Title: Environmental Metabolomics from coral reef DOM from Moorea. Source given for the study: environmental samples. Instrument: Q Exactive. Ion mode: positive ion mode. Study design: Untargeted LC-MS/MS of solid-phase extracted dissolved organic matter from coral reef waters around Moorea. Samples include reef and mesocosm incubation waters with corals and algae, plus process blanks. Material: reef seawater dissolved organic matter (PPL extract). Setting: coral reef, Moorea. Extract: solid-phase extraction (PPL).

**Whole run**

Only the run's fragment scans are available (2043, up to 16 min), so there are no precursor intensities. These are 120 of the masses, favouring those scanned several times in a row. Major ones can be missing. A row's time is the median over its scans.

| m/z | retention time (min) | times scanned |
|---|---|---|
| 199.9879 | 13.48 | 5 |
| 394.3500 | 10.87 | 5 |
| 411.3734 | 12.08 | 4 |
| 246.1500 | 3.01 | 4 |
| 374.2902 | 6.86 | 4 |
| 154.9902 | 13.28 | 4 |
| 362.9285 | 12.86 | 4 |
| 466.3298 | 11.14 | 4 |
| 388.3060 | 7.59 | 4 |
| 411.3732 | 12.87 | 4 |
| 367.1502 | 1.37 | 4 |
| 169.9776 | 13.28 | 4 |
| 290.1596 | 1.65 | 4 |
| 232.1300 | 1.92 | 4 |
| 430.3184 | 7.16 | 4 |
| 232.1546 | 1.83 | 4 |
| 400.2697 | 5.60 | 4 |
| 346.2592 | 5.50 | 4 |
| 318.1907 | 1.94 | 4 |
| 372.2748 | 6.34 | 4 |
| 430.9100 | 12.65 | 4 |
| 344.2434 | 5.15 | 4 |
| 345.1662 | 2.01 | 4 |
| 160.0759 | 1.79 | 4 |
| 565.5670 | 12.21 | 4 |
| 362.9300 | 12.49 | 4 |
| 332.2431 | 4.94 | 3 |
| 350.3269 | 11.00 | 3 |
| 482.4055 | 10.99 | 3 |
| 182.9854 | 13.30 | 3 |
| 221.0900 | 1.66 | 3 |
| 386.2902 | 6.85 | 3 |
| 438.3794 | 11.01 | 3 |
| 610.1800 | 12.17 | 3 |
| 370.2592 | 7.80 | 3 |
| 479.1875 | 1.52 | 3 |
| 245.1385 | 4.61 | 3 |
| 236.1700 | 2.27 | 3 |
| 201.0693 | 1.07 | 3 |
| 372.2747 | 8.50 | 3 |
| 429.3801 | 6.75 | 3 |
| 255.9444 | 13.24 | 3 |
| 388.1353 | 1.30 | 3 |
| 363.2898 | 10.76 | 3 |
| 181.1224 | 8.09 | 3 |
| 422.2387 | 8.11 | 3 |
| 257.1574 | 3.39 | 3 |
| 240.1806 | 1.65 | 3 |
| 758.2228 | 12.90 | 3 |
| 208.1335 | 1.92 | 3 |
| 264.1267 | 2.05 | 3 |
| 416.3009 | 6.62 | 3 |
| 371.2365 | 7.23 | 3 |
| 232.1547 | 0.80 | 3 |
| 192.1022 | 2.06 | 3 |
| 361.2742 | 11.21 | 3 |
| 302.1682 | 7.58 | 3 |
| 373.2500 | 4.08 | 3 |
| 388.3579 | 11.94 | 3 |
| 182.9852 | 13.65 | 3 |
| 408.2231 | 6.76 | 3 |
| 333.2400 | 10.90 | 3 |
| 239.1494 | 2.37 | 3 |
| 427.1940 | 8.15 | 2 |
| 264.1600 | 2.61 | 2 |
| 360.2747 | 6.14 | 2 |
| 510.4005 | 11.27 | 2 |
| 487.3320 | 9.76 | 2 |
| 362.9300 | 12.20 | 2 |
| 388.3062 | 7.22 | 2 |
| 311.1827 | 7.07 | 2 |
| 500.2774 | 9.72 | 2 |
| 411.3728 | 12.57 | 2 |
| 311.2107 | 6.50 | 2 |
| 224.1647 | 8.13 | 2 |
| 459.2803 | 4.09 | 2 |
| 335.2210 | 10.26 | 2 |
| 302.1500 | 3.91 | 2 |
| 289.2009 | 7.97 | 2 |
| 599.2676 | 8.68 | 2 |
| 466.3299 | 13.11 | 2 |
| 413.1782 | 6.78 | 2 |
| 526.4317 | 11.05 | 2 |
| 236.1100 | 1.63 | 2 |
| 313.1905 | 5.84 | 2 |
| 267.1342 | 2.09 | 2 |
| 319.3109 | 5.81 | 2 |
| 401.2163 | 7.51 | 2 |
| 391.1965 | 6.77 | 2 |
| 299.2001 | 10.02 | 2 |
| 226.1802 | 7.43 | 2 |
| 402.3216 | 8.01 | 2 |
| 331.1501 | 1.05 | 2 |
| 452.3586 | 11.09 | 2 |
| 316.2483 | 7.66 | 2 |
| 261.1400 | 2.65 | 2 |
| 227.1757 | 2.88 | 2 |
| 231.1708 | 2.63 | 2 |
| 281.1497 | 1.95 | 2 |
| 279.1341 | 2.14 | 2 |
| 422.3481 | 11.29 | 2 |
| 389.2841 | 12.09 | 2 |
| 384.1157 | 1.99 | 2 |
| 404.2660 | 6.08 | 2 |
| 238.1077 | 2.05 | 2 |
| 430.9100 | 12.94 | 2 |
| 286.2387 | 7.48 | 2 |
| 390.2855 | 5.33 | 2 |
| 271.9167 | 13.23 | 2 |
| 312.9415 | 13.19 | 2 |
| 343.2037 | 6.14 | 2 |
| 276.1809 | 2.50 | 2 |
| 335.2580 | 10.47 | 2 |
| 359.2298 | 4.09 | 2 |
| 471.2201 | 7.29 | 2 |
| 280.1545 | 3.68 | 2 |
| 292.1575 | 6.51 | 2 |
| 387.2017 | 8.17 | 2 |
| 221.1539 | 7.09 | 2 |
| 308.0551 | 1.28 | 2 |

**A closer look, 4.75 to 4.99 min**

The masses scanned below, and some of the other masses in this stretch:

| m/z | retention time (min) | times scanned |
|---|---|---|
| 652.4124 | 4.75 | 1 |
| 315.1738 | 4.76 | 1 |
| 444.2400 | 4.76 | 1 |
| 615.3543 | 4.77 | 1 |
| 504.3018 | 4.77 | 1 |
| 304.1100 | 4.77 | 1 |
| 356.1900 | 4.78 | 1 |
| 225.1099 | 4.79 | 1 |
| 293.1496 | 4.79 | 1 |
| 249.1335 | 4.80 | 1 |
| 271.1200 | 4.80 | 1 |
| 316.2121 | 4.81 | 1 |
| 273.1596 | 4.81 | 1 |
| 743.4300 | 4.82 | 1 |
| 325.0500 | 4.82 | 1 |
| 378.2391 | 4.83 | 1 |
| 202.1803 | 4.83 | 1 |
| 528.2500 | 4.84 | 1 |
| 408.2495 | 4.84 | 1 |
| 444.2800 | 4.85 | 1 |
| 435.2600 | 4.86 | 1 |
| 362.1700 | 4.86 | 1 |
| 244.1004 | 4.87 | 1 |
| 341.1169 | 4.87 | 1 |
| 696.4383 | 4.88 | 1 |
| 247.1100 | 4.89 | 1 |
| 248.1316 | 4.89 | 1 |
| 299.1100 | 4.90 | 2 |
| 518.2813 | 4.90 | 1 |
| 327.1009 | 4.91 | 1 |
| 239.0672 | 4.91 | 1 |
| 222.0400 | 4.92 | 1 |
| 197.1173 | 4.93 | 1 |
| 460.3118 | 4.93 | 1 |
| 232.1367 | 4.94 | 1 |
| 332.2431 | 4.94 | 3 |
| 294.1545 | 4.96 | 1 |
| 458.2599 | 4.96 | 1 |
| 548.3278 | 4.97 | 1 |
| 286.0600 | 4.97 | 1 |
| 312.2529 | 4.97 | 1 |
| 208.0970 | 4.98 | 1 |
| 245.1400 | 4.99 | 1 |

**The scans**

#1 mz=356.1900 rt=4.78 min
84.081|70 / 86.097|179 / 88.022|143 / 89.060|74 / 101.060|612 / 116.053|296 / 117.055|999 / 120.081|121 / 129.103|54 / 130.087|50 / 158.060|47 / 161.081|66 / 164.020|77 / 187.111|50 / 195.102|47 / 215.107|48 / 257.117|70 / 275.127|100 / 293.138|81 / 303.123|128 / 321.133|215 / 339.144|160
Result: [M+NH4]+ of C14H26O9; a weak lead is COC(=O)COCCOCCOCCOCCOCC(=O)OC or something close to it. Confidence 0.50.
Candidates for C14H26O9 [M+NH4]+, with the chance of each: COC(=O)COCCOCCOCCOCCOCC(=O)OC (0.08) | O=C(O)CCOCCOCCOCCOCCOCCC(=O)O (0.05) | something else (0.87)
Assigned peaks: 89.060: C4H9O2+ | 101.060: C5H9O2+ | 117.055: C5H9O3+ | 158.060: C10H8NO+ | 161.081: C7H13O4+ | 187.111: C13H15O+ | 195.102: C11H15O3+

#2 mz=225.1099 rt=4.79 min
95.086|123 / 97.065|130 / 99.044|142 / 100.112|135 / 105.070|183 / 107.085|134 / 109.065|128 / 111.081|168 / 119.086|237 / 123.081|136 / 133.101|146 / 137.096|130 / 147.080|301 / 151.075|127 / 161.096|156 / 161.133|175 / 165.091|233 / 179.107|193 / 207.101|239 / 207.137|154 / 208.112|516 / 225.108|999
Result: Fragments with one fitting formula: 111.081 C7H11O+, 99.044 C5H7O2+, 97.065 C6H9O+, 95.086 C7H11+.

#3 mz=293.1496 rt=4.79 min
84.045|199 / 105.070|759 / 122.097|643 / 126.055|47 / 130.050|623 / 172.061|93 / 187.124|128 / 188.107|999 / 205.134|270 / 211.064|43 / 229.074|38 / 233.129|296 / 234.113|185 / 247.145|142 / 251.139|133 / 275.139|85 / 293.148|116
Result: Likely 2-acetamido-5-oxo-5-(2-phenylethylamino)pentanoic acid, CC(=O)NC(CCC(=O)NCCc1ccccc1)C(=O)O (C15H20N2O4, [M+H]+). Confidence 0.70. Likely class: Carboxylic acids and derivatives.
Candidates for C15H20N2O4 [M+H]+, with the chance of each: 2-acetamido-5-oxo-5-(2-phenylethylamino)pentanoic acid, CC(=O)NC(CCC(=O)NCCc1ccccc1)C(=O)O (0.70) | something else (0.30)
Assigned peaks: 84.045: C4H6NO+ | 105.070: C8H9+ (piece *CCc1ccccc1) | 122.097: C8H12N+ (piece *NCCc1ccccc1) | 126.055: C6H8NO2+ | 130.050: C5H8NO3+ (piece *CC(NC(C)=O)C(=O)O) | 172.061: C7H10NO4+ (piece *C(=O)CCC(NC(C)=O)C(=O)O) | 187.124: C12H15N2+ | 188.107: C12H14NO+ | 205.134: C12H17N2O+ (C3H4O3 lost) | 233.129: C13H17N2O2+ (C2H4O2 lost) | 234.113: C13H16NO3+ (piece *C(CCC(=O)NCCc1ccccc1)C(=O)O) | 247.145: C14H19N2O2+ (CH2O2 lost) | 251.139: C13H19N2O3+ (C2H2O lost) | 275.139: C15H19N2O3+ (H2O lost) | 293.148: C15H21N2O4+ precursor

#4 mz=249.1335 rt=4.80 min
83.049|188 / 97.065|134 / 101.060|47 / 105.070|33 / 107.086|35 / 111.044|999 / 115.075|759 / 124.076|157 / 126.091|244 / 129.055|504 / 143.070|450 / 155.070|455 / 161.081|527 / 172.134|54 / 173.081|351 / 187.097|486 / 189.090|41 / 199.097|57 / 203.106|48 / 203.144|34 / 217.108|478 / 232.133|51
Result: Ion C11H21O6+, likely [M+H]+ of C11H20O6; structure open. Confidence 0.98.
Candidates for C11H20O6 [M+H]+, with the chance of each: 6-O-[2-(2-hydroxyethoxy)ethyl] 1-O-methyl hexanedioate, COC(=O)CCCCC(=O)OCCOCCO (in silico) (0.13) | O=C(O)CCCCCC(=O)OCCOCCO (in silico) (0.04) | something else (0.83)
Assigned peaks: 83.049: C5H7O+ | 97.065: C6H9O+ | 101.060: C5H9O2+ | 111.044: C6H7O2+ | 115.075: C6H11O2+ | 129.055: C6H9O3+ | 143.070: C7H11O3+ | 155.070: C8H11O3+ | 161.081: C7H13O4+ (C4H8O2 lost) | 173.081: C8H13O4+ (C3H8O2 lost) | 187.097: C9H15O4+ (C2H6O2 lost) | 199.097: C10H15O4+ | 217.108: C10H17O5+ (CH4O lost)

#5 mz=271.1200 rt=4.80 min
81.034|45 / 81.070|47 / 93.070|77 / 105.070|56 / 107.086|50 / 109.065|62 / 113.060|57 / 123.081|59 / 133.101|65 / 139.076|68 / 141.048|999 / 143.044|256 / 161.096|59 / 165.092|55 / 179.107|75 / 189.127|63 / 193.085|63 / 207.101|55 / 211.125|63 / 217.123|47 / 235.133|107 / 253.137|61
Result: Fragments with one fitting formula: 165.092 C10H13O2+, 139.076 C8H11O2+, 133.101 C10H13+, 123.081 C8H11O+, 109.065 C7H9O+, 107.086 C8H11+, 105.070 C8H9+, 93.070 C7H9+.

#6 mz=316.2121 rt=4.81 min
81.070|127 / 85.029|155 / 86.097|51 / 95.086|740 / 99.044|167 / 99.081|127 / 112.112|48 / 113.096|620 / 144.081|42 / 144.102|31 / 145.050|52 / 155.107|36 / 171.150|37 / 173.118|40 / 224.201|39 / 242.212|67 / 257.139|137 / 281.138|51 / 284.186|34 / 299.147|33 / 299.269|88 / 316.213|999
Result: Composition C16H30NO5+; not identified further. Confidence 0.92.
Assigned peaks: 81.070: C6H9+ | 85.029: C4H5O2+ | 86.097: C5H12N+ | 95.086: C7H11+ | 99.044: C5H7O2+ | 99.081: C6H11O+ | 112.112: C7H14N+ | 113.096: C7H13O+ | 144.081: C10H10N+ | 144.102: C7H14NO2+ | 145.050: C6H9O4+ | 155.107: C9H15O2+ | 173.118: C9H17O3+ | 224.201: C14H26NO+ (C2H4O4 lost) | 242.212: C14H28NO2+ (C2H2O3 lost) | 257.139: C13H21O5+ (C3H9N lost) | 284.186: C15H26NO4+ (CH4O lost) | 316.213: C16H30NO5+ precursor

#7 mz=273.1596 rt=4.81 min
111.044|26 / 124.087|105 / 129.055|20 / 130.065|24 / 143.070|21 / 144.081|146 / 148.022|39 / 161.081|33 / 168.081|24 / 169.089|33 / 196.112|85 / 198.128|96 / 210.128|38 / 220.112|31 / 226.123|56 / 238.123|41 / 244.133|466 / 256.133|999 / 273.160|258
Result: Ion C16H21N2O2+, likely [M+H]+ of C16H20N2O2; structure open. Confidence 0.95.
Candidates for C16H20N2O2 [M+H]+, with the chance of each: O=C(O)CCCCC1NCCc2c1[nH]c1ccccc21 (in silico) (0.19) | CCCCC1NC(C(=O)O)Cc2c1[nH]c1ccccc21 (0.04) | something else (0.77)
Assigned peaks: 144.081: C10H10N+ | 196.112: C14H14N+ (C2H7NO2 lost) | 198.128: C14H16N+ (C2H5NO2 lost) | 226.123: C15H16NO+ (CH5NO lost) | 238.123: C16H16NO+ (H2O + NH3 lost) | 244.133: C15H18NO2+ (CH3N lost) | 256.133: C16H18NO2+ (NH3 lost) | 273.160: C16H21N2O2+ precursor

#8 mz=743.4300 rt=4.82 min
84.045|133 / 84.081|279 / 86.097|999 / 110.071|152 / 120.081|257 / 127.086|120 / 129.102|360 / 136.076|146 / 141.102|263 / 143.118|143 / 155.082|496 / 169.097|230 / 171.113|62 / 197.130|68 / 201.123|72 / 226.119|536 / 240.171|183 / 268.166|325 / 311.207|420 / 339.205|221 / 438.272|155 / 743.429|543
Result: Fragments with one fitting formula: 171.113 C8H15N2O2+, 169.097 C8H13N2O2+, 155.082 C7H11N2O2+, 143.118 C7H15N2O+, 141.102 C7H13N2O+, 136.076 C8H10NO+, 129.102 C6H13N2O+, 120.081 C8H10N+, 110.071 C5H8N3+, 86.097 C5H12N+, 84.081 C5H10N+, 84.045 C4H6NO+. Possible markers: 120.081 (phenylalanine immonium), 110.071 (histidine immonium), 86.097 (leucine or isoleucine immonium).

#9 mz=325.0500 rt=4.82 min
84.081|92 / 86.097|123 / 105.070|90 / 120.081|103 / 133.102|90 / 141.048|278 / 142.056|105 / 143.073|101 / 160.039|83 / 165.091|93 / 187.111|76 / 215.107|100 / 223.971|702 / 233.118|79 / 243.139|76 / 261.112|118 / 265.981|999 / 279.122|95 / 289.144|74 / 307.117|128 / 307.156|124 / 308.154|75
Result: Fragments with one fitting formula: 120.081 C8H10N+, 105.070 C8H9+, 86.097 C5H12N+, 84.081 C5H10N+.

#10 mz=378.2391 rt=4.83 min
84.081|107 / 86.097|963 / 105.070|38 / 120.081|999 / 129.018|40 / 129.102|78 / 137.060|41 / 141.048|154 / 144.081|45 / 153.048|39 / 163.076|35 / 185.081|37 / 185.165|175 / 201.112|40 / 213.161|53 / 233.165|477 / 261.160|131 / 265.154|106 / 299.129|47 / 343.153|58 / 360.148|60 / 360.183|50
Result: [M+H]+ of C20H31N3O4; a weak lead is Ile-Phe-Val, CCC(C)C(N)C(=O)NC(Cc1ccccc1)C(=O)NC(C(=O)O)C(C)C or something close to it. Confidence 0.53.
Assigned peaks: 84.081: C5H10N+ | 86.097: C5H12N+ | 120.081: C8H10N+ | 129.102: C6H13N2O+ | 137.060: C8H9O2+ | 144.081: C10H10N+ | 185.165: C10H21N2O+ | 213.161: C11H21N2O2+ | 233.165: C14H21N2O+ | 261.160: C15H21N2O2+ | 265.154: C14H21N2O3+

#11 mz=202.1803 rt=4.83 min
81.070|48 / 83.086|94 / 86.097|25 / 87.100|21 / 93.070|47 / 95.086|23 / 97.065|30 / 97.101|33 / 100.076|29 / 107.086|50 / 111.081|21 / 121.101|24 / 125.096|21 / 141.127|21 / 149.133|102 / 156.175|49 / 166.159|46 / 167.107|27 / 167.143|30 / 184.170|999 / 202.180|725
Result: [M+H]+ of C11H23NO2; probably 11-aminoundecanoicacid, NCCCCCCCCCCC(=O)O or a near isomer. Confidence 0.70. Likely class: Fatty Acyls.
Assigned peaks: 81.070: C6H9+ | 83.086: C6H11+ | 93.070: C7H9+ | 107.086: C8H11+ | 149.133: C11H17+ (2 H2O + NH3 lost) | 156.175: C10H22N+ (CH2O2 lost) | 166.159: C11H20N+ (2 H2O lost) | 184.170: C11H22NO+ (H2O lost) | 202.180: C11H24NO2+ precursor

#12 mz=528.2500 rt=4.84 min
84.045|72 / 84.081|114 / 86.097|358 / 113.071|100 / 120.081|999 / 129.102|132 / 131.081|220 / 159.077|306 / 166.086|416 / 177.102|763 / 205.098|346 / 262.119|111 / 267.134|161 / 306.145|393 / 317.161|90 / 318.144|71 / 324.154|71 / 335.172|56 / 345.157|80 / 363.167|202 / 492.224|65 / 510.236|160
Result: Formula candidates: C24H31FN9O4+, score 0.54; C31H34N3O5+, score 0.32; C28H35FN3O6+, score 0.08. Top candidate: [M+H]+ of C24H30FN9O4. Under C24H31FN9O4+: assigned ions: 510.236 C24H29FN9O3+, 363.167 C18H19N8O+, 177.102 C10H13N2O+, 166.086 C9H12NO2+, 159.077 C6H11N2O3+, 131.081 C5H11N2O2+, 129.102 C6H13N2O+, 120.081 C8H10N+, 113.071 C5H9N2O+, 86.097 C5H12N+, 84.081 C5H10N+, 84.045 C4H6NO+.

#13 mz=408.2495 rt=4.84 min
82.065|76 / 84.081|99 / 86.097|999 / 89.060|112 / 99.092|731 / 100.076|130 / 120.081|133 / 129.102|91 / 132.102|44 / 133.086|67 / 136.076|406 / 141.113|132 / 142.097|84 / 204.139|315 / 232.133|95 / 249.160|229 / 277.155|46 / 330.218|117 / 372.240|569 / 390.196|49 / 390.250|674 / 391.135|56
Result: Fragments with one fitting formula: 142.097 C6H12N3O+, 141.113 C6H13N4+, 136.076 C8H10NO+, 133.086 C6H13O3+, 129.102 C6H13N2O+, 120.081 C8H10N+, 100.076 C5H10NO+, 99.092 C5H11N2+, 89.060 C4H9O2+, 86.097 C5H12N+, 84.081 C5H10N+, 82.065 C5H8N+. Possible markers: 136.076 (tyrosine immonium).

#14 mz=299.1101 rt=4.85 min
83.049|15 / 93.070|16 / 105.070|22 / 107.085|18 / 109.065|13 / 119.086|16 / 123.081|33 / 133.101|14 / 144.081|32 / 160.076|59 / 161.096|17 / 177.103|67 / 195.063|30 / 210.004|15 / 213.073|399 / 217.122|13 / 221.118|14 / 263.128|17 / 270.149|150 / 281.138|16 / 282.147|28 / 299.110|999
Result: Tentative composition C12H20NaO7+. Confidence 0.80.
Assigned peaks: 93.070: C7H9+ | 105.070: C8H9+ | 107.085: C8H11+ | 119.086: C9H11+ | 123.081: C8H11O+ | 161.096: C11H13O+ | 195.063: C8H12NaO4+ | 213.073: C8H14NaO5+ (C4H6O2 lost) | 299.110: C12H20NaO7+ precursor

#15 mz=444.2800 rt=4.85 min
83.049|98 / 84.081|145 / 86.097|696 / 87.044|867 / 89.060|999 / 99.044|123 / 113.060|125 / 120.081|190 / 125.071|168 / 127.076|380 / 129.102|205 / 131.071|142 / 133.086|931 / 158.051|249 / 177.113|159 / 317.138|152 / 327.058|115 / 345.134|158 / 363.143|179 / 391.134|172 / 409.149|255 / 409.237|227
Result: Composition C19H42NO10+; not identified further. This scan alone may not settle the call. Confidence 0.94.
Assigned peaks: 83.049: C5H7O+ | 87.044: C4H7O2+ | 89.060: C4H9O2+ | 99.044: C5H7O2+ | 113.060: C6H9O2+ | 127.076: C7H11O2+ | 131.071: C6H11O3+ | 133.086: C6H13O3+ | 177.113: C8H17O4+

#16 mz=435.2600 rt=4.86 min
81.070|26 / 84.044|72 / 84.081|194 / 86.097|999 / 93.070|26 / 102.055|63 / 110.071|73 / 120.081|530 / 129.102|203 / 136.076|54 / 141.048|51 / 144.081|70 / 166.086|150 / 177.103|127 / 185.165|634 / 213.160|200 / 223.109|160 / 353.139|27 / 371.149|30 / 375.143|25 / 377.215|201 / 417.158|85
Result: Ion C22H35N4O5+, likely [M+H]+ of C22H34N4O5; structure open. Confidence 0.95. Likely class: Polypeptides.
Assigned peaks: 84.044: C4H6NO+ | 84.081: C5H10N+ | 86.097: C5H12N+ | 102.055: C4H8NO2+ | 110.071: C5H8N3+ | 120.081: C8H10N+ | 129.102: C6H13N2O+ | 136.076: C8H10NO+ | 144.081: C10H10N+ | 166.086: C9H12NO2+ | 177.103: C10H13N2O+ | 185.165: C10H21N2O+ | 213.160: C11H21N2O2+ | 223.109: C11H15N2O3+

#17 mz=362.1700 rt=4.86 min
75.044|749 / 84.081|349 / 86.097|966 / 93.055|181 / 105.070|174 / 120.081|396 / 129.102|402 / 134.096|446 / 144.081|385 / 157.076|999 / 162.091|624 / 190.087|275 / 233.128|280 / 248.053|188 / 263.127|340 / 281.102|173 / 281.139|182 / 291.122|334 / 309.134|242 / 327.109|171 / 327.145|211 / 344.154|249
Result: Mass differences fit C5H7NO3 to 233.128. Fragments with one fitting formula: 157.076 C10H9N2+, 144.081 C10H10N+, 134.096 C9H12N+, 129.102 C6H13N2O+, 120.081 C8H10N+, 105.070 C8H9+, 93.055 C3H9O3+, 86.097 C5H12N+, 84.081 C5H10N+, 75.044 C3H7O2+. Possible markers: 120.081 (phenylalanine immonium), 86.097 (leucine or isoleucine immonium), 84.081 (lysine or pipecolate immonium).

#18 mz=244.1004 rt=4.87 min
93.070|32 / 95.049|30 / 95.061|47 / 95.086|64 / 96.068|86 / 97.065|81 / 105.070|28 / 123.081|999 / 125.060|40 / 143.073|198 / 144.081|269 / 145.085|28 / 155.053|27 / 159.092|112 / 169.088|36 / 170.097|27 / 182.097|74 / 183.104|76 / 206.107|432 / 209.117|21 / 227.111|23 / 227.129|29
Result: Fragments with one fitting formula: 123.081 C8H11O+, 97.065 C6H9O+, 95.086 C7H11+.

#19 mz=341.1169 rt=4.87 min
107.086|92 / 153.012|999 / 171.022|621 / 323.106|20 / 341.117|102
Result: Formula candidates: C15H21N2O5S+, score 0.85. Top candidate: [M+H]+ of C15H20N2O5S. Under C15H21N2O5S+: peaks explained: 153.012 C6H5N2OS+, 107.086 C8H11+.

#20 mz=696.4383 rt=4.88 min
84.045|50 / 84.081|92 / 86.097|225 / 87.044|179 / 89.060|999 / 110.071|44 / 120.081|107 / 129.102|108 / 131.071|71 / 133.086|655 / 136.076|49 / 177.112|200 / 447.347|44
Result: Composition C30H66NO16+; not identified further. Confidence 0.99.
Assigned peaks: 87.044: C4H7O2+ | 89.060: C4H9O2+ | 131.071: C6H11O3+ | 133.086: C6H13O3+ | 177.112: C8H17O4+

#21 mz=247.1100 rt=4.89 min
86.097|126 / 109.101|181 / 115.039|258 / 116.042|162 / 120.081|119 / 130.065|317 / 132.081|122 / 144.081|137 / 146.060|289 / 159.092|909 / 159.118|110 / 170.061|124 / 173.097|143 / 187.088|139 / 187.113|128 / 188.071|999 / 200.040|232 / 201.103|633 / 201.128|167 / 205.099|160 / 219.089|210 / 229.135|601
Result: Mass differences fit C2H2O to 205.099, C2H4O2 to 187.088. Fragments with one fitting formula: 159.118 C12H15+, 144.081 C10H10N+, 120.081 C8H10N+, 115.039 C5H7O3+, 109.101 C8H13+, 86.097 C5H12N+.

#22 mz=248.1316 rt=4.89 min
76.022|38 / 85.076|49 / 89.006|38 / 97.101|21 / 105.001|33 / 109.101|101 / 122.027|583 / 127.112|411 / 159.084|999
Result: Ion C11H22NO3S+, likely [M+H]+ of C11H21NO3S; structure open. Confidence 0.98.
Candidates for C11H21NO3S [M+H]+, with the chance of each: CCCCCC(=O)CCSCC(N)C(=O)O (in silico) (0.10) | something else (0.90)
Assigned peaks: 109.101: C8H13+ | 122.027: C3H8NO2S+ | 127.112: C8H15O+ | 159.084: C8H15OS+ (C3H7NO2 lost)

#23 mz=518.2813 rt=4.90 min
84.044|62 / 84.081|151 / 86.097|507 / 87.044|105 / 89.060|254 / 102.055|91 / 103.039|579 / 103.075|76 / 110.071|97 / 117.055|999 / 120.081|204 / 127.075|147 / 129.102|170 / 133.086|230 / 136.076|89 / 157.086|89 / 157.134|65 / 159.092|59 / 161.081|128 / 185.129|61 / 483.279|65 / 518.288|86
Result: Composition C21H44NO13+; not identified further. Confidence 1.00. Likely class: Carboxylic acids and derivatives.
Assigned peaks: 87.044: C4H7O2+ | 89.060: C4H9O2+ | 103.039: C4H7O3+ | 103.075: C5H11O2+ | 117.055: C5H9O3+ | 127.075: C7H11O2+ | 133.086: C6H13O3+ | 157.086: C8H13O3+ | 161.081: C7H13O4+

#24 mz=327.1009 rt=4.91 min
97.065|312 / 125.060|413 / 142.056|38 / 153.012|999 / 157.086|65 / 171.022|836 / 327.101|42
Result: Formula candidates: C14H19N2O5S+, score 0.85. Top candidate: [M+H]+ of C14H18N2O5S. Under C14H19N2O5S+: fragments: 157.086 C8H13O3+, 153.012 C6H5N2OS+, 125.060 C7H9O2+, 97.065 C6H9O+.

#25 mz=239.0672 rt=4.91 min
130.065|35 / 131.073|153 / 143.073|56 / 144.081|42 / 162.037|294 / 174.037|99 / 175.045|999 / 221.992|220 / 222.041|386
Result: Ion C11H15N2S2+, likely [M+H]+ of C11H14N2S2; structure open. Confidence 0.99. Likely class: Indoles and derivatives.
Candidates for C11H14N2S2 [M+H]+, with the chance of each: CSSc1[nH]c2ccccc2c1CCN (in silico) (0.21) | something else (0.79)
Assigned peaks: 131.073: C9H9N+• | 144.081: C10H10N+ (CH5NS2 lost) | 162.037: C9H8NS+ (C2H7NS lost) | 174.037: C10H8NS+ | 175.045: C10H9NS+• | 222.041: C11H12NS2+ (NH3 lost)

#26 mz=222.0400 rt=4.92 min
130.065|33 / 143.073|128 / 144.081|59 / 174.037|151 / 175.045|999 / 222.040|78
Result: Elutes with scan 25, and together they fit one molecule, C11H14N2S2, as [M+H]+ there and [M+H-NH3]+ here. The ion is then C11H12NS2+.
Assigned peaks: 143.073: C10H9N+• | 144.081: C10H10N+ (CH2S2 lost) | 174.037: C10H8NS+ (CH4S lost) | 175.045: C10H9NS+• | 222.040: C11H12NS2+ precursor

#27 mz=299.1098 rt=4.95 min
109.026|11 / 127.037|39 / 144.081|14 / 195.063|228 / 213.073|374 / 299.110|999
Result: Likely 3R-[3R-(3R-Hydroxybutyryloxy)-butyryloxy)buteric acid, CC(O)CC(=O)OC(C)CC(=O)OC(C)CC(=O)O (C12H20O7, [M+Na]+). Confidence 0.71.
Candidates for C12H20O7 [M+Na]+, with the chance of each: 3R-[3R-(3R-Hydroxybutyryloxy)-butyryloxy)buteric acid, CC(O)CC(=O)OC(C)CC(=O)OC(C)CC(=O)O (0.71) | something else (0.29)
Assigned peaks: 127.037: C4H8NaO3+ | 195.063: C8H12NaO4+ | 213.073: C8H14NaO5+ (C4H6O2 lost) | 299.110: C12H20NaO7+ precursor

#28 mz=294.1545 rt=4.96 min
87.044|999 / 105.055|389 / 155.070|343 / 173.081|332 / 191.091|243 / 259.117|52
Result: Elutes with scan 27, and the two masses fit one molecule, C12H20O7, as [M+Na]+ there and [M+NH4]+ here. Tentatively 3R-[3R-(3R-Hydroxybutyryloxy)-butyryloxy)buteric acid, CC(O)CC(=O)OC(C)CC(=O)OC(C)CC(=O)O (C12H20O7, [M+NH4]+). Confidence 0.70. Likely class: Carboxylic acids and derivatives.
Candidates for C12H20O7 [M+NH4]+, with the chance of each: 3R-[3R-(3R-Hydroxybutyryloxy)-butyryloxy)buteric acid, CC(O)CC(=O)OC(C)CC(=O)OC(C)CC(=O)O (0.70) | something else (0.30)
Assigned peaks: 87.044: C4H7O2+ | 105.055: C4H9O3+ | 155.070: C8H11O3+ | 173.081: C8H13O4+ | 191.091: C8H15O5+ | 259.117: C12H19O6+ (H2O + NH3 lost)

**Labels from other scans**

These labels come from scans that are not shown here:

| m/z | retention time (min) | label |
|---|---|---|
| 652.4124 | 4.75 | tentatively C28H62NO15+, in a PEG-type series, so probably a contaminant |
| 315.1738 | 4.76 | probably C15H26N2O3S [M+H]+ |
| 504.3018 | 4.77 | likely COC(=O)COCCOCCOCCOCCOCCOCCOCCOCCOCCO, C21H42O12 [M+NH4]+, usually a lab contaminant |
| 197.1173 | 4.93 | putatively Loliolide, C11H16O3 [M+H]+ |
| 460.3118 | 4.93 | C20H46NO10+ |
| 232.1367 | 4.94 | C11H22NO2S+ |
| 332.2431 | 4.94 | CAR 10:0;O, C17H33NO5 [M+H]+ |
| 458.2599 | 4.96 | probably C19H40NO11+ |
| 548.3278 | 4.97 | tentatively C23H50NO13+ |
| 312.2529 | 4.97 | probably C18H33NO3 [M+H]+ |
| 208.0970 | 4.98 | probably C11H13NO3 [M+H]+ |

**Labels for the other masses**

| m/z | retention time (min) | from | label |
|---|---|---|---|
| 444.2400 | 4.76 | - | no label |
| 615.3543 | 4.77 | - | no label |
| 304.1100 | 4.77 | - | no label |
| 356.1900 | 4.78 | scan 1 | tentatively COC(=O)COCCOCCOCCOCCOCC(=O)OC or an isomer, C14H26O9 [M+NH4]+, usually a lab contaminant |
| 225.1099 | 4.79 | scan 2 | no label |
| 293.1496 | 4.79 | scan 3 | likely 2-acetamido-5-oxo-5-(2-phenylethylamino)pentanoic acid, C15H20N2O4 [M+H]+ |
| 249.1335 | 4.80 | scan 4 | probably C11H20O6 [M+H]+ |
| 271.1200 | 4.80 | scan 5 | no label |
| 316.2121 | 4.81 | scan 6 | C16H30NO5+ |
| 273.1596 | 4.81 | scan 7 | probably C16H20N2O2 [M+H]+ |
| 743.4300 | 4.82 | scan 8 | no label |
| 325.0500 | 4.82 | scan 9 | no label |
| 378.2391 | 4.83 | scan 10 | tentatively Ile-Phe-Val or an isomer, C20H31N3O4 [M+H]+ |
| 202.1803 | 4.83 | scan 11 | likely 11-aminoundecanoicacid or an isomer, C11H23NO2 [M+H]+, usually a lab contaminant |
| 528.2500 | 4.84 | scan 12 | no label |
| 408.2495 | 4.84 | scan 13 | no label |
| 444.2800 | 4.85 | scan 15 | probably C19H42NO10+ |
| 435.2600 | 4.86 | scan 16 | probably C22H34N4O5 [M+H]+ |
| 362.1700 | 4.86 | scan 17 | no label |
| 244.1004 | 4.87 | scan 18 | no label |
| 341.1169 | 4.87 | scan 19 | no label |
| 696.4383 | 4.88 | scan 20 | C30H66NO16+, in a PEG-type series, so probably a contaminant |
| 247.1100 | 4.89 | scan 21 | no label |
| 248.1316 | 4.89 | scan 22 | probably C11H21NO3S [M+H]+ |
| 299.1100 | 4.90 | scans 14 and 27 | likely 3R-[3R-(3R-Hydroxybutyryloxy)-butyryloxy)buteric acid, C12H20O7 [M+Na]+ |
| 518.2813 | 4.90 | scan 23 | C21H44NO13+ |
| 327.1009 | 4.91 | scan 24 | no label |
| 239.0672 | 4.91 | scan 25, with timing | probably [M+NH4]+ of the molecule that gives 222.0400 (C11H11NS2) |
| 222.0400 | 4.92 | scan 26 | probably C11H11NS2 [M+H]+ |
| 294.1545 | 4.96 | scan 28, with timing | probably [M+NH4]+ of the molecule that gives 299.1100 (C12H20O7) |
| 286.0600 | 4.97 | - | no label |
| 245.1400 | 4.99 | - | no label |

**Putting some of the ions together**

- At 4.90 min, 2 masses probably come from one molecule, likely 3R-[3R-(3R-Hydroxybutyryloxy)-butyryloxy)buteric acid (C12H20O7): 299.1100 [M+Na]+ and 294.1545 [M+NH4]+.
- At 4.92 min, 2 masses probably come from one molecule, C11H11NS2: 222.0400 [M+H]+ and 239.0672 [M+NH4]+.